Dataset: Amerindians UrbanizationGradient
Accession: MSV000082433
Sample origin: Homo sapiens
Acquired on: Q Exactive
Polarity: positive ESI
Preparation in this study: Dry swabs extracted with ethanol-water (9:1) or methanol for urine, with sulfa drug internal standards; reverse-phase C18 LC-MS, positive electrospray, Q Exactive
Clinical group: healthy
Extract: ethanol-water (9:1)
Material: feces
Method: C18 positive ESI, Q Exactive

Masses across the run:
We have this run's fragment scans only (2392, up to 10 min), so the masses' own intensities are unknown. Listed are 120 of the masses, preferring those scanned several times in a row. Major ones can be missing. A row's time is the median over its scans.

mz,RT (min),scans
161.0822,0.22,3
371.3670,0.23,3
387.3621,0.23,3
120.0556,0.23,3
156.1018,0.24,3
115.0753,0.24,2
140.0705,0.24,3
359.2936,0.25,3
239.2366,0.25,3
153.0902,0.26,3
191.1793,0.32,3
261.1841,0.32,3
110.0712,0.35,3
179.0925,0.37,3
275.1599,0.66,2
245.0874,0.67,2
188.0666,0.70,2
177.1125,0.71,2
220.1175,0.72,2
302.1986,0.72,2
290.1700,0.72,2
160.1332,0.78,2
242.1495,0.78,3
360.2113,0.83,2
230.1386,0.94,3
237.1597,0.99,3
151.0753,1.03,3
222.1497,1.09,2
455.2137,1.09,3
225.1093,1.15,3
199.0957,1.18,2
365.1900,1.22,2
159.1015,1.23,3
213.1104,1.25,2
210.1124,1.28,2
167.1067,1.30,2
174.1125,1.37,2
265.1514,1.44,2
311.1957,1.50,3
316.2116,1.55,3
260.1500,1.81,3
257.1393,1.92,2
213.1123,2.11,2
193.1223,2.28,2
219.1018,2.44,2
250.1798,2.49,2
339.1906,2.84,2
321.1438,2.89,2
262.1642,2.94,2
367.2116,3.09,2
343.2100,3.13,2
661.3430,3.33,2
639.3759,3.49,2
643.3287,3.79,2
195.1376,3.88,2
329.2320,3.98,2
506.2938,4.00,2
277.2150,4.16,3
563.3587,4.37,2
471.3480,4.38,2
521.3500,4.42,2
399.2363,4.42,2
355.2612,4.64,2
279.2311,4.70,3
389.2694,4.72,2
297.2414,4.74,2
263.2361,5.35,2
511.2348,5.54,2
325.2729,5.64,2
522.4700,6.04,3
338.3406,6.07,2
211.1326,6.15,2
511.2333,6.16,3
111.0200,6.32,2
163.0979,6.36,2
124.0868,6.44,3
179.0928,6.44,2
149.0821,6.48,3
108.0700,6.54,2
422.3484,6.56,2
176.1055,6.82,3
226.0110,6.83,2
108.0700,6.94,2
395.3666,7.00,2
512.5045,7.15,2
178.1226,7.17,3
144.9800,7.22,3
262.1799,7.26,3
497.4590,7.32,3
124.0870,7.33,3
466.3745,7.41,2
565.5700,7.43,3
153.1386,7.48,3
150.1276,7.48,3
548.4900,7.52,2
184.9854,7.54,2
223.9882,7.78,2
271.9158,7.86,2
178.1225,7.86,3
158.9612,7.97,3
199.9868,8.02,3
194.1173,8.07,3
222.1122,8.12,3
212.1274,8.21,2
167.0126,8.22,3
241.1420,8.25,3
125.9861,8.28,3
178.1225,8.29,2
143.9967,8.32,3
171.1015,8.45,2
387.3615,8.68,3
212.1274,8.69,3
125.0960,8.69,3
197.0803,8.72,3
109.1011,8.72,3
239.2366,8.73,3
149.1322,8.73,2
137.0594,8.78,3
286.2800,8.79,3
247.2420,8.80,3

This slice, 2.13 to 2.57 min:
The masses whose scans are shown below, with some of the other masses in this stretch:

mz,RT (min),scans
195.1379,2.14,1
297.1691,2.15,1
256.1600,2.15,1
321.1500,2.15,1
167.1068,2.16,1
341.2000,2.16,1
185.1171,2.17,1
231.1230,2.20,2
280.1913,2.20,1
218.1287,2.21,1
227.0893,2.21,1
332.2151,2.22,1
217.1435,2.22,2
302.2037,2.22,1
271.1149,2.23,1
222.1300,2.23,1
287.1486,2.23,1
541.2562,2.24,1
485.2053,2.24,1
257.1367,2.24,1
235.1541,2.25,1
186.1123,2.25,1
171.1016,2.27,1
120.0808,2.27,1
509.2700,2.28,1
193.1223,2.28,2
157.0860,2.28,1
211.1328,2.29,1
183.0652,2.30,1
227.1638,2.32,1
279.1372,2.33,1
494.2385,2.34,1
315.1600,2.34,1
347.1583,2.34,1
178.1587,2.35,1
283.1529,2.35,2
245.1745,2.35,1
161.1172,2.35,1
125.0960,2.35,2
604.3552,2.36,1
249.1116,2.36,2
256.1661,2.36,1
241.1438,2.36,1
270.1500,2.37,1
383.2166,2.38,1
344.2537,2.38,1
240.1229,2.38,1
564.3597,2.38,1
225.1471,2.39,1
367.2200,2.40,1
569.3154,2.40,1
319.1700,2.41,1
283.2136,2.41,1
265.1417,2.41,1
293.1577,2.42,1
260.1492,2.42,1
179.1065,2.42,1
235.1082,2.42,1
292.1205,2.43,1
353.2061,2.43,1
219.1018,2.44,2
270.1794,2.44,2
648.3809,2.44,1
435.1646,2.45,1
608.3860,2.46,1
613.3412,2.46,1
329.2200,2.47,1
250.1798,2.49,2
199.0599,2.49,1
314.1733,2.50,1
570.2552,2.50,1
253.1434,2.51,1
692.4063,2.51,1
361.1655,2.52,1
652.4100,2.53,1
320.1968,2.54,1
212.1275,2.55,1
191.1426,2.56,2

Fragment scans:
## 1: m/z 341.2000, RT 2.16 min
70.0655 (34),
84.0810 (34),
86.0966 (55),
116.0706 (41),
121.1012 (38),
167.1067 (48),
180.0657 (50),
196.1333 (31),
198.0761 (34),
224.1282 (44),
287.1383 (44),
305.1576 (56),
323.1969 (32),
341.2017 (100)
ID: Low-mass fragments fit 116.0706 C5H10NO2+, 86.0966 C5H12N+, 84.0810 C5H10N+, 70.0655 C4H8N+.

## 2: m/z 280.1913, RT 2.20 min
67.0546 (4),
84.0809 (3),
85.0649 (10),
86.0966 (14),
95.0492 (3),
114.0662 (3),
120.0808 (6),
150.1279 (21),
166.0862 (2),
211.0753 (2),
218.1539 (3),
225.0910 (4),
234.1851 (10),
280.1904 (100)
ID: Composition C16H26NO3+; not identified further. (p = 1.00).
Peaks:
m/z 67.0546 C5H7+
m/z 84.0809 C5H10N+
m/z 85.0649 C5H9O+
m/z 86.0966 C5H12N+
m/z 95.0492 C6H7O+
m/z 120.0808 C8H10N+
m/z 150.1279 C10H16N+
m/z 166.0862 C9H12NO2+
m/z 218.1539 C14H20NO+ loss of C2H6O2
m/z 234.1851 C15H24NO+ loss of CH2O2
m/z 280.1904 precursor

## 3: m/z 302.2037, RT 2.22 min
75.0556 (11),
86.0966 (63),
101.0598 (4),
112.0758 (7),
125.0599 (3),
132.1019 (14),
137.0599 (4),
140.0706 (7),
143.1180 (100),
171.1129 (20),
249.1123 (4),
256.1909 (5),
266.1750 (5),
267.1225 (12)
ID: Low-mass fragments fit 86.0966 C5H12N+, 75.0556 C2H7N2O+.

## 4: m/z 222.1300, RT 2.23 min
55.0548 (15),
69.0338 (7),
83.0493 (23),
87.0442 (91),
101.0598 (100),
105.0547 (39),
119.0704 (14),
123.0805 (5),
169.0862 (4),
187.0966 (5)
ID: Low-mass fragments fit 55.0548 C4H7+.

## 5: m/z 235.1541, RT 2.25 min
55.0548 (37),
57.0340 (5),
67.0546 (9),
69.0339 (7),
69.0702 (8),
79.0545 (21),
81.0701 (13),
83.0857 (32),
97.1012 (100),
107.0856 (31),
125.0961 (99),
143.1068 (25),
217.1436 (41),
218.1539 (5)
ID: Tentatively the lipid MG 8:0;O (C11H22O5, [M+H]+). (p = 0.77).
Peaks:
m/z 55.0548 C4H7+
m/z 57.0340 C3H5O+
m/z 67.0546 C5H7+
m/z 69.0339 C4H5O+
m/z 69.0702 C5H9+
m/z 79.0545 C6H7+
m/z 81.0701 C6H9+
m/z 83.0857 C6H11+
m/z 97.1012 C7H13+
m/z 107.0856 C8H11+
m/z 143.1068 C8H15O2+ loss of C3H8O3
m/z 217.1436 C11H21O4+ loss of H2O

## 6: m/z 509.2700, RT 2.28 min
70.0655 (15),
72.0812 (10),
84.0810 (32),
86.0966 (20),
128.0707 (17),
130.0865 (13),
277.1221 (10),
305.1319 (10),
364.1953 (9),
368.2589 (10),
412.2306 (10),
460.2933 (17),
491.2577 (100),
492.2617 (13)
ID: Candidate ion formulas, none certain: C26H41N2O6S+ 0.11. Neutral losses: H2O to 491.2577. Low-mass fragments fit 86.0966 C5H12N+, 84.0810 C5H10N+, 72.0812 C4H10N+, 70.0655 C4H8N+.

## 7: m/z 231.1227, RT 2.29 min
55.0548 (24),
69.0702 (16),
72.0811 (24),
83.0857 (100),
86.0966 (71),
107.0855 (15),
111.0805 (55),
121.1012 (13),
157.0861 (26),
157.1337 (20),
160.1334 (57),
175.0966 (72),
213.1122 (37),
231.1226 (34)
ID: Neutral losses: H2O to 213.1122, C6H10O5 to 69.0702. Low-mass fragments fit 107.0855 C8H11+, 86.0966 C5H12N+, 83.0857 C6H11+, 72.0811 C4H10N+, 69.0702 C5H9+, 55.0548 C4H7+.

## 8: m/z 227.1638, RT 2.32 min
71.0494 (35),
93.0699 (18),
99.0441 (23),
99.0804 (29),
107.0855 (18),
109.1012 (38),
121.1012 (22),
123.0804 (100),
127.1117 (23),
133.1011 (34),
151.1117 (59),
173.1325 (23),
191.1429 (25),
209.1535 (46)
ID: Likely formula C13H22O3 ([M+H]+, ion C13H23O3+). (p = 0.87).
Structure candidates for C13H22O3 [M+H]+, most likely first:
6,6-dimethyl-2,5,10-undecanetrione, CC(=O)CCCC(C)(C)C(=O)CCC(C)=O (19%)
none of these (81%)
Peaks:
m/z 71.0494 C4H7O+
m/z 93.0699 C7H9+
m/z 99.0441 C5H7O2+
m/z 99.0804 C6H11O+
m/z 107.0855 C8H11+
m/z 109.1012 C8H13+
m/z 123.0804 C8H11O+
m/z 127.1117 C8H15O+
m/z 133.1011 C10H13+
m/z 151.1117 C10H15O+ loss of C3H8O2
m/z 173.1325 C13H17+ loss of 3 H2O
m/z 191.1429 C13H19O+ loss of 2 H2O
m/z 209.1535 C13H21O2+ loss of H2O

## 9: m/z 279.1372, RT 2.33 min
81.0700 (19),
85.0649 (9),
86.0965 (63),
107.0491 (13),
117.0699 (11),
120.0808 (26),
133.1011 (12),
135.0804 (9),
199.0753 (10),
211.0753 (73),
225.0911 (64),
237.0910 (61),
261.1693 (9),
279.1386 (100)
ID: Candidate ion formulas, none certain: C11H23N2O4S+ 0.41. Neutral losses: C3H6 to 237.0910, C5H8 to 211.0753. Low-mass fragments fit 133.1011 C10H13+, 120.0808 C8H10N+, 117.0699 C9H9+, 86.0965 C5H12N+, 81.0700 C6H9+.

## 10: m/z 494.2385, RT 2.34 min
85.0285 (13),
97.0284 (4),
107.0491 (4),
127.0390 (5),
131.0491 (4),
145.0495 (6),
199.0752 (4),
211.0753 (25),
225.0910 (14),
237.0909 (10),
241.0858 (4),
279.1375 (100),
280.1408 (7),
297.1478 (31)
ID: Likely formula C25H32O9 ([M+NH4]+, ion C25H36NO9+). Much of the strong signal is not assigned to this ion.

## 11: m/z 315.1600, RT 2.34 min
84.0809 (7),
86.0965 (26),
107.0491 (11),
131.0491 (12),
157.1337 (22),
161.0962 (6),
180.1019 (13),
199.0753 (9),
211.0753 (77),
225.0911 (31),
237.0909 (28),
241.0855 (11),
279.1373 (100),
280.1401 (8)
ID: Low-mass fragments fit 86.0965 C5H12N+, 84.0809 C5H10N+.

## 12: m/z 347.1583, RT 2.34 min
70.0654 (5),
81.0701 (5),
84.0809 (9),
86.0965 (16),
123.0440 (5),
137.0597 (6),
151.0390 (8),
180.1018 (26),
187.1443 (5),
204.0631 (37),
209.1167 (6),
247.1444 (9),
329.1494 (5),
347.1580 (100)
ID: Tentative composition C18H23N2O5+. A better scan would help confirm this. (p = 0.71).
Peaks:
m/z 70.0654 C4H8N+
m/z 81.0701 C6H9+
m/z 84.0809 C5H10N+
m/z 86.0965 C5H12N+
m/z 123.0440 C7H7O2+
m/z 137.0597 C8H9O2+
m/z 151.0390 C8H7O3+
m/z 180.1018 C10H14NO2+
m/z 209.1167 C12H17O3+
m/z 247.1444 C14H19N2O2+
m/z 329.1494 C18H21N2O4+ loss of H2O
m/z 347.1580 precursor

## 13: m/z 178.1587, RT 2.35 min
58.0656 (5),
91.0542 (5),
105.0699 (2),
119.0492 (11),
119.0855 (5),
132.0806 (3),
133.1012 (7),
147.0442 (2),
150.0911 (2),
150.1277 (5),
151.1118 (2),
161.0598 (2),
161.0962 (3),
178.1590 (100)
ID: Likely formula C12H19N ([M+H]+, ion C12H20N+). (p = 0.81).
Peaks:
m/z 58.0656 C3H8N+
m/z 91.0542 C7H7+ loss of C5H13N
m/z 105.0699 C8H9+ loss of C4H11N
m/z 119.0855 C9H11+ loss of C3H9N
m/z 133.1012 C10H13+ loss of C2H7N
m/z 150.1277 C10H16N+ loss of C2H4
m/z 178.1590 precursor

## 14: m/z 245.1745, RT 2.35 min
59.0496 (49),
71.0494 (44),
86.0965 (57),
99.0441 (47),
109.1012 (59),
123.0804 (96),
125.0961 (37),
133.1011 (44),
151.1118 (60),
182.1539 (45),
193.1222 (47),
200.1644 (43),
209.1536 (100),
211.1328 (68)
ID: Neutral losses: 2 H2O to 209.1536. Low-mass fragments fit 109.1012 C8H13+, 86.0965 C5H12N+, 59.0496 C3H7O+.

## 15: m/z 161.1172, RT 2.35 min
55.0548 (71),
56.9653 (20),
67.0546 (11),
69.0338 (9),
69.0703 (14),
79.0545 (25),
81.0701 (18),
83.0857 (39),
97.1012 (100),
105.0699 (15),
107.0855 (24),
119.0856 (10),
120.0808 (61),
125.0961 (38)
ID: Neutral losses: 3 H2O to 107.0855, CH2O2 + H2O to 97.1012. Low-mass fragments fit 97.1012 C7H13+, 83.0857 C6H11+, 69.0703 C5H9+, 55.0548 C4H7+.

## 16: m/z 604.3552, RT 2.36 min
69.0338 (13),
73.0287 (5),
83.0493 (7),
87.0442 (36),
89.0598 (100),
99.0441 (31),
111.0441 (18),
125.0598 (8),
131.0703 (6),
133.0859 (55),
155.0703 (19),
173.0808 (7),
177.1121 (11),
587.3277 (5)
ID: Likely formula C26H50O14 ([M+NH4]+, ion C26H54NO14+). (p = 0.96).
Peaks:
m/z 69.0338 C4H5O+
m/z 73.0287 C3H5O2+
m/z 83.0493 C5H7O+
m/z 87.0442 C4H7O2+
m/z 89.0598 C4H9O2+
m/z 99.0441 C5H7O2+
m/z 111.0441 C6H7O2+
m/z 125.0598 C7H9O2+
m/z 131.0703 C6H11O3+
m/z 133.0859 C6H13O3+
m/z 155.0703 C8H11O3+
m/z 173.0808 C8H13O4+
m/z 177.1121 C8H17O4+
m/z 587.3277 C26H51O14+ loss of NH3

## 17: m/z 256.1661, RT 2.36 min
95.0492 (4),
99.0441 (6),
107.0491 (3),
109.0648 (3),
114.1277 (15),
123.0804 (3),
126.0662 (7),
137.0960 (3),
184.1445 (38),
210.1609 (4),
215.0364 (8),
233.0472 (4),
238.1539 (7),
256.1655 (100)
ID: Tentative composition C12H22N3O3+. A better scan would help confirm this. (p = 0.81).
Peaks:
m/z 95.0492 C6H7O+
m/z 99.0441 C5H7O2+
m/z 107.0491 C7H7O+
m/z 109.0648 C7H9O+
m/z 114.1277 C7H16N+
m/z 123.0804 C8H11O+
m/z 126.0662 C5H8N3O+
m/z 137.0960 C9H13O+
m/z 184.1445 C9H18N3O+ loss of C3H4O2
m/z 210.1609 C11H20N3O+ loss of CH2O2
m/z 238.1539 C12H20N3O2+ loss of H2O
m/z 256.1655 precursor

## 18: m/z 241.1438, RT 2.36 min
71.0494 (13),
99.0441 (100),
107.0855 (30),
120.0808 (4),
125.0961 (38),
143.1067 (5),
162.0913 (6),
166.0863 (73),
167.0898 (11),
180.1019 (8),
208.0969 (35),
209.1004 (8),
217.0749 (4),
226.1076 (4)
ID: Tentative composition C13H21O4+. (p = 0.55).
Structure candidates for C13H20O4 [M+H]+, most likely first:
9-hydroxy-3-methyl-8-oxo-dodec-trans-6-en-4-olide, CCCC(O)C(=O)C=CCC1OC(=O)CC1C (32%)
none of these (68%)
Peaks:
m/z 71.0494 C4H7O+
m/z 99.0441 C5H7O2+
m/z 107.0855 C8H11+
m/z 143.1067 C8H15O2+ loss of C5H6O2

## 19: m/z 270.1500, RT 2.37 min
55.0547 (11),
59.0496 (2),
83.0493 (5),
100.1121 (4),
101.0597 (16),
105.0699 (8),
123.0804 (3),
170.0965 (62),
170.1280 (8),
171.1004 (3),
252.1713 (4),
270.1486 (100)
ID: Likely formula C17H20NO2 ([M]+, ion C17H20NO2+). (p = 0.73).
Structure candidates for C17H20NO2 [M]+, most likely first:
O=C(O)CCCC[n+]1ccc(Cc2ccccc2)cc1 (in silico) (9%)
O=C(O)CCCC[n+]1cccc(Cc2ccccc2)c1 (in silico) (8%)
none of these (83%)
Peaks:
m/z 55.0547 C4H7+
m/z 83.0493 C5H7O+
m/z 100.1121 C6H14N+
m/z 101.0597 C5H9O2+
m/z 105.0699 C8H9+
m/z 123.0804 C8H11O+
m/z 170.0965 C12H12N+
m/z 270.1486 precursor

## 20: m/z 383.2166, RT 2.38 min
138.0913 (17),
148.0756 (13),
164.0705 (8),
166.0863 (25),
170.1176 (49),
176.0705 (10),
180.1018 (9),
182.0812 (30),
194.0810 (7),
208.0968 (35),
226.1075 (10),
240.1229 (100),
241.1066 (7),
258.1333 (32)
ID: Tentative composition C19H31N2O6+. (p = 0.68).
Peaks:
m/z 138.0913 C8H12NO+
m/z 148.0756 C9H10NO+
m/z 164.0705 C9H10NO2+
m/z 166.0863 C9H12NO2+
m/z 170.1176 C9H16NO2+
m/z 176.0705 C10H10NO2+
m/z 180.1018 C10H14NO2+
m/z 182.0812 C9H12NO3+
m/z 194.0810 C10H12NO3+
m/z 208.0968 C11H14NO3+
m/z 226.1075 C11H16NO4+
m/z 240.1229 C12H18NO4+
m/z 241.1066 C12H17O5+
m/z 258.1333 C12H20NO5+

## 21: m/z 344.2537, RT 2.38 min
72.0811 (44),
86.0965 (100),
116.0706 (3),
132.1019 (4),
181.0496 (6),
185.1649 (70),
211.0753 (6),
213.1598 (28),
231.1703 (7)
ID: Likely formula C17H33N3O4 ([M+H]+, ion C17H34N3O4+). (p = 0.98). Class: Polypeptides.
Structure candidates for C17H33N3O4 [M+H]+, most likely first:
Val-Ile-Ile, CCC(C)C(NC(=O)C(NC(=O)C(N)C(C)C)C(C)CC)C(=O)O (6%)
Val-Ile-Leu, CCC(C)C(NC(=O)C(N)C(C)C)C(=O)NC(CC(C)C)C(=O)O (4%)
Val-Leu-Ile, CCC(C)C(NC(=O)C(CC(C)C)NC(=O)C(N)C(C)C)C(=O)O (3%)
none of these (87%)
Peaks:
m/z 72.0811 C4H10N+
m/z 86.0965 C5H12N+
m/z 132.1019 C6H14NO2+
m/z 181.0496 C9H9O4+
m/z 185.1649 C10H21N2O+
m/z 213.1598 C11H21N2O2+
m/z 231.1703 C11H23N2O3+

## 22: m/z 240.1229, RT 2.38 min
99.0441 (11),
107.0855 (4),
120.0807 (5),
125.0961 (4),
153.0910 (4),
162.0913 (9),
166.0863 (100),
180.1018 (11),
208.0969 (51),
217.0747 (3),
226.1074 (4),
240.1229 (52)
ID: Likely formula C12H17NO4 ([M+H]+, ion C12H18NO4+). (p = 0.90).
Peaks:
m/z 99.0441 C5H7O2+
m/z 120.0807 C8H10N+
m/z 162.0913 C10H12NO+ loss of C2H6O3
m/z 166.0863 C9H12NO2+ loss of C3H6O2
m/z 180.1018 C10H14NO2+ loss of C2H4O2
m/z 208.0969 C11H14NO3+ loss of CH4O
m/z 226.1074 C11H16NO4+ loss of CH2
m/z 240.1229 precursor

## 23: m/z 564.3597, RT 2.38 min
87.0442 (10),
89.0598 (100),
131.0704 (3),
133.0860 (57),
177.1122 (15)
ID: C24H50O13, [M+NH4]+: dodecaethylene glycol or an isomer (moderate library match). OCCOCCOCCOCCOCCOCCOCCOCCOCCOCCOCCOCCO. Compound class: Organic oxygen compounds > Organooxygen compounds.
Peaks:
m/z 87.0442 C4H7O2+
m/z 89.0598 C4H9O2+
m/z 131.0704 C6H11O3+
m/z 133.0860 C6H13O3+
m/z 177.1122 C8H17O4+

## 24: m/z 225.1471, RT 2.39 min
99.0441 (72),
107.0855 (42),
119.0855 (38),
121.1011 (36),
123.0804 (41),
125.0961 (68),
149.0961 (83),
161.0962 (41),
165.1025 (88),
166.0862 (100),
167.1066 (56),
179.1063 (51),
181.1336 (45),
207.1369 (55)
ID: Composition C13H21O3+; not identified further. (p = 1.00).
Peaks:
m/z 99.0441 C5H7O2+
m/z 107.0855 C8H11+
m/z 119.0855 C9H11+
m/z 123.0804 C8H11O+
m/z 149.0961 C10H13O+ loss of C3H8O2
m/z 161.0962 C11H13O+
m/z 167.1066 C10H15O2+ loss of C3H6O
m/z 179.1063 C11H15O2+ loss of C2H6O
m/z 207.1369 C13H19O2+ loss of H2O

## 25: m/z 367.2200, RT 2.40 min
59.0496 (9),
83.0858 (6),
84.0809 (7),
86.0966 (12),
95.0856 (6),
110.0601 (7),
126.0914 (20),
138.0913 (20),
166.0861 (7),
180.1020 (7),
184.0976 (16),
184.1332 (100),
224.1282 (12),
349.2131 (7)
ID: Candidate ion formulas, none certain: C19H31N2O5+ 0.39. Low-mass fragments fit 95.0856 C7H11+, 86.0966 C5H12N+, 84.0809 C5H10N+, 83.0858 C6H11+, 59.0496 C3H7O+.

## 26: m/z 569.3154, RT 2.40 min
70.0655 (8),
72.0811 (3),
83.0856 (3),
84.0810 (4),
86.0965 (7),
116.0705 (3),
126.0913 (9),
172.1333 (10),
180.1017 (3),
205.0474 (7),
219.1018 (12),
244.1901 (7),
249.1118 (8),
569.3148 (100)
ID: Appears at about the same time as scan 23, and together they fit one molecule, C24H50O13, as [M+NH4]+ there and [M+Na]+ here. Without that clue: Low-mass fragments fit 116.0705 C5H10NO2+, 86.0965 C5H12N+, 84.0810 C5H10N+, 83.0856 C6H11+, 72.0811 C4H10N+, 70.0655 C4H8N+.

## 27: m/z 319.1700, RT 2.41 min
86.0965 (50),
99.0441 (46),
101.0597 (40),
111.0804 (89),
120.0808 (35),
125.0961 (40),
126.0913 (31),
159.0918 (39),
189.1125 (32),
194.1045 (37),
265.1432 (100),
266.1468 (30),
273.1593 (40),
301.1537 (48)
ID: Low-mass fragments fit 120.0808 C8H10N+, 86.0965 C5H12N+.

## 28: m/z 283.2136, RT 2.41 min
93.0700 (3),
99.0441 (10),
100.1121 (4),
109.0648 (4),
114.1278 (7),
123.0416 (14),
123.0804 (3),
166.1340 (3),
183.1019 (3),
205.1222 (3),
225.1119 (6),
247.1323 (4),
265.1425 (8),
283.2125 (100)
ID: Low-mass fragments fit 114.1278 C7H16N+, 100.1121 C6H14N+, 93.0700 C7H9+.

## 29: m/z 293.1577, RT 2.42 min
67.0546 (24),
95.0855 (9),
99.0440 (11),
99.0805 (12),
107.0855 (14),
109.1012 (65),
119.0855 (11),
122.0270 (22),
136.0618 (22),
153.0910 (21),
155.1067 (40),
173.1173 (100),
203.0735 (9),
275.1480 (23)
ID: Tentatively the lipid MG 10:1;O3 (C13H24O7, [M+H]+). (p = 0.71).
Peaks:
m/z 67.0546 C5H7+
m/z 95.0855 C7H11+
m/z 99.0440 C5H7O2+
m/z 99.0805 C6H11O+
m/z 107.0855 C8H11+
m/z 109.1012 C8H13+
m/z 119.0855 C9H11+
m/z 153.0910 C9H13O2+
m/z 155.1067 C9H15O2+
m/z 173.1173 C9H17O3+
m/z 275.1480 C13H23O6+ loss of H2O

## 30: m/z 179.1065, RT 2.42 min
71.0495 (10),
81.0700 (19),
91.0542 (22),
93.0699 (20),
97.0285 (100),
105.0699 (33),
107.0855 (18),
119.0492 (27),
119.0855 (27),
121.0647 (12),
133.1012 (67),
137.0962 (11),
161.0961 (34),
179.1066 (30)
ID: Composition C11H15O2+; not identified further. (p = 1.00).
Peaks:
m/z 71.0495 C4H7O+
m/z 81.0700 C6H9+ loss of C5H6O2
m/z 91.0542 C7H7+ loss of C4H8O2
m/z 93.0699 C7H9+ loss of C4H6O2
m/z 97.0285 C5H5O2+ loss of C6H10
m/z 105.0699 C8H9+ loss of C3H6O2
m/z 107.0855 C8H11+ loss of C3H4O2
m/z 119.0492 C8H7O+ loss of C3H8O
m/z 119.0855 C9H11+ loss of C2H4O2
m/z 121.0647 C8H9O+ loss of C3H6O
m/z 133.1012 C10H13+ loss of CH2O2
m/z 137.0962 C9H13O+ loss of C2H2O
m/z 161.0961 C11H13O+ loss of H2O
m/z 179.1066 precursor

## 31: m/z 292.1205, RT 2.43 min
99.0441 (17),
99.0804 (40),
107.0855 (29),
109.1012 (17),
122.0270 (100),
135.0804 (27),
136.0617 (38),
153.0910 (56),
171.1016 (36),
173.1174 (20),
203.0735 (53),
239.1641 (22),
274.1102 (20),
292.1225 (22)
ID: Likely formula C12H21NO5S ([M+H]+, ion C12H22NO5S+). (p = 0.85).
Peaks:
m/z 99.0441 C5H7O2+
m/z 99.0804 C6H11O+
m/z 107.0855 C8H11+
m/z 109.1012 C8H13+
m/z 122.0270 C3H8NO2S+
m/z 135.0804 C9H11O+
m/z 153.0910 C9H13O2+
m/z 171.1016 C9H15O3+
m/z 173.1174 C9H17O3+
m/z 203.0735 C9H15O3S+ loss of C3H7NO2
m/z 274.1102 C12H20NO4S+ loss of H2O
m/z 292.1225 precursor

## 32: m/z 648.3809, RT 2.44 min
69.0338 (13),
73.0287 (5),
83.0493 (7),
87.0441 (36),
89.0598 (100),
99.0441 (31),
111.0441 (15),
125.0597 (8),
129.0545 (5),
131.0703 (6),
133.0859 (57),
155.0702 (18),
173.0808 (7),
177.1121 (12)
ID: Likely formula C28H54O15 ([M+NH4]+, ion C28H58NO15+). (p = 0.97).
Structure candidates for C28H54O15 [M+NH4]+, most likely first:
OCCOCCOCCOCCOCCOCCOC1COC2C(OCCOCCOCCOCCOCCO)COC12 (in silico) (14%)
none of these (86%)
Peaks:
m/z 69.0338 C4H5O+
m/z 73.0287 C3H5O2+
m/z 83.0493 C5H7O+
m/z 87.0441 C4H7O2+
m/z 89.0598 C4H9O2+
m/z 99.0441 C5H7O2+
m/z 111.0441 C6H7O2+
m/z 125.0597 C7H9O2+
m/z 129.0545 C6H9O3+
m/z 131.0703 C6H11O3+
m/z 133.0859 C6H13O3+
m/z 155.0702 C8H11O3+
m/z 173.0808 C8H13O4+
m/z 177.1121 C8H17O4+

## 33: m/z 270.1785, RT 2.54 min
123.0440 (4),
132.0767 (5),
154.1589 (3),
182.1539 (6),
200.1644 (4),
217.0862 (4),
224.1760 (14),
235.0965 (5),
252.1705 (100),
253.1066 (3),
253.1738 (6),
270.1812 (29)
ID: Likely formula C13H23N3O3 ([M+H]+, ion C13H24N3O3+). (p = 0.82).
Peaks:
m/z 132.0767 C4H10N3O2+
m/z 182.1539 C11H20NO+ loss of C2H4N2O2
m/z 224.1760 C12H22N3O+ loss of CH2O2
m/z 252.1705 C13H22N3O2+ loss of H2O
m/z 270.1812 precursor

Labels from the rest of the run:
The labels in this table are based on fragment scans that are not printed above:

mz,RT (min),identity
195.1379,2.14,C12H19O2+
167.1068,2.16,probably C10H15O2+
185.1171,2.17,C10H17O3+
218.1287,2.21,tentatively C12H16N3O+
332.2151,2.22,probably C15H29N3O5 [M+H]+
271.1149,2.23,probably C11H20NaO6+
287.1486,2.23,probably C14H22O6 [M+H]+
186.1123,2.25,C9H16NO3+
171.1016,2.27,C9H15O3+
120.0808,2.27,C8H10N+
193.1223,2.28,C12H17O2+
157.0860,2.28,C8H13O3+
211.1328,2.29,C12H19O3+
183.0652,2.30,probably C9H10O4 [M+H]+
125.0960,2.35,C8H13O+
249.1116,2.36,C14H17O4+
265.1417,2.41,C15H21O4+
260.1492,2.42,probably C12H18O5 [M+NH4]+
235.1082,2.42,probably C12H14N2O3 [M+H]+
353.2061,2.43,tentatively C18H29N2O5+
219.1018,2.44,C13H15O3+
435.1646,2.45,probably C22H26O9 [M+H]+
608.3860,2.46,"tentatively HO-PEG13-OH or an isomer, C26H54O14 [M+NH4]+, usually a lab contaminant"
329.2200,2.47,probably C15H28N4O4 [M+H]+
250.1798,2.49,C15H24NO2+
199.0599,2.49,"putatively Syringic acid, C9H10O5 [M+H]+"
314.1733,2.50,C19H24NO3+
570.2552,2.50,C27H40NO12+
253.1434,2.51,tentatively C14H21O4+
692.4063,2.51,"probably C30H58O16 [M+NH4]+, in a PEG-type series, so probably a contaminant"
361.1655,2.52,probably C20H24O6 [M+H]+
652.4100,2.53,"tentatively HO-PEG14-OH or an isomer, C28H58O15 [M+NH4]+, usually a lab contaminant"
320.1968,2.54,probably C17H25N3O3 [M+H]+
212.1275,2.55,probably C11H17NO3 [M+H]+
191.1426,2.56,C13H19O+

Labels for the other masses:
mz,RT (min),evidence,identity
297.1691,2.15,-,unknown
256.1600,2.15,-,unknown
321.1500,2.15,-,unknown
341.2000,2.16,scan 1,unknown
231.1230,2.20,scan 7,unknown
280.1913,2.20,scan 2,C16H26NO3+
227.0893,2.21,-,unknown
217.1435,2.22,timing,probably [M+H-H2O]+ of the molecule that gives 235.1541 (tentatively MG 8:0;O)
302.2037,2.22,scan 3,unknown
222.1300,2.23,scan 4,unknown
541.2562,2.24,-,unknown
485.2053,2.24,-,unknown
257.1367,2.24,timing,probably [M+Na]+ of the molecule that gives 235.1541 (tentatively MG 8:0;O)
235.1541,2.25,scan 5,"tentatively MG 8:0;O, C11H22O5 [M+H]+"
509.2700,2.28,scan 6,unknown
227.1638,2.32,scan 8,probably C13H22O3 [M+H]+
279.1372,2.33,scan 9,unknown
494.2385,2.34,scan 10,probably C25H32O9 [M+NH4]+ (the spectrum may be mixed)
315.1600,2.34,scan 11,unknown
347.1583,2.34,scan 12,tentatively C18H23N2O5+
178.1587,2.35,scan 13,probably C12H19N [M+H]+
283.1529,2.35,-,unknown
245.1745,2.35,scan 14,unknown
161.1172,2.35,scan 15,unknown
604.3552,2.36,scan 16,"probably C26H50O14 [M+NH4]+, in a PEG-type series, so probably a contaminant"
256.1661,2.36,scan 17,tentatively C12H22N3O3+
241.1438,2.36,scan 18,tentatively C13H21O4+
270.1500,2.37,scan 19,probably C17H20NO2 [M]+
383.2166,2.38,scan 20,tentatively C19H31N2O6+
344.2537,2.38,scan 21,probably C17H33N3O4 [M+H]+
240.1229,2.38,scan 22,probably C12H17NO4 [M+H]+
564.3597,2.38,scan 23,"tentatively dodecaethylene glycol or an isomer, C24H50O13 [M+NH4]+, usually a lab contaminant"
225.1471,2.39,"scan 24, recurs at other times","C13H21O3+ (perhaps background, or a peak's tail)"
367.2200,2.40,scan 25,unknown
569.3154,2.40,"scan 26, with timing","probably [M+Na]+ of the molecule that gives 564.3597 (tentatively dodecaethylene glycol or an isomer), usually a lab contaminant"
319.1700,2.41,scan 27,unknown
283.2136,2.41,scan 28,unknown
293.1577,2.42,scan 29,"tentatively MG 10:1;O3, C13H24O7 [M+H]+"
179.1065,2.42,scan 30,C11H15O2+
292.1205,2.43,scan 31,probably C12H21NO5S [M+H]+
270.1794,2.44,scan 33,probably C13H23N3O3 [M+H]+
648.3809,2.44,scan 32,"probably C28H54O15 [M+NH4]+, in a PEG-type series, so probably a contaminant"
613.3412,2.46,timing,"probably [M+Na]+ of the molecule that gives 608.3860 (tentatively HO-PEG13-OH or an isomer), usually a lab contaminant"

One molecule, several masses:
- At 2.25 min, 3 masses probably come from one molecule, tentatively MG 8:0;O (C11H22O5): 235.1541 [M+H]+, 257.1367 [M+Na]+ and 217.1435 [M+H-H2O]+.
- At 2.38 min, 2 masses probably come from one molecule, tentatively dodecaethylene glycol or an isomer (C24H50O13), usually a lab contaminant: 564.3597 [M+NH4]+ and 569.3154 [M+Na]+.
- At 2.46 min, 2 masses probably come from one molecule, tentatively HO-PEG13-OH or an isomer (C26H54O14), usually a lab contaminant: 608.3860 [M+NH4]+ and 613.3412 [M+Na]+.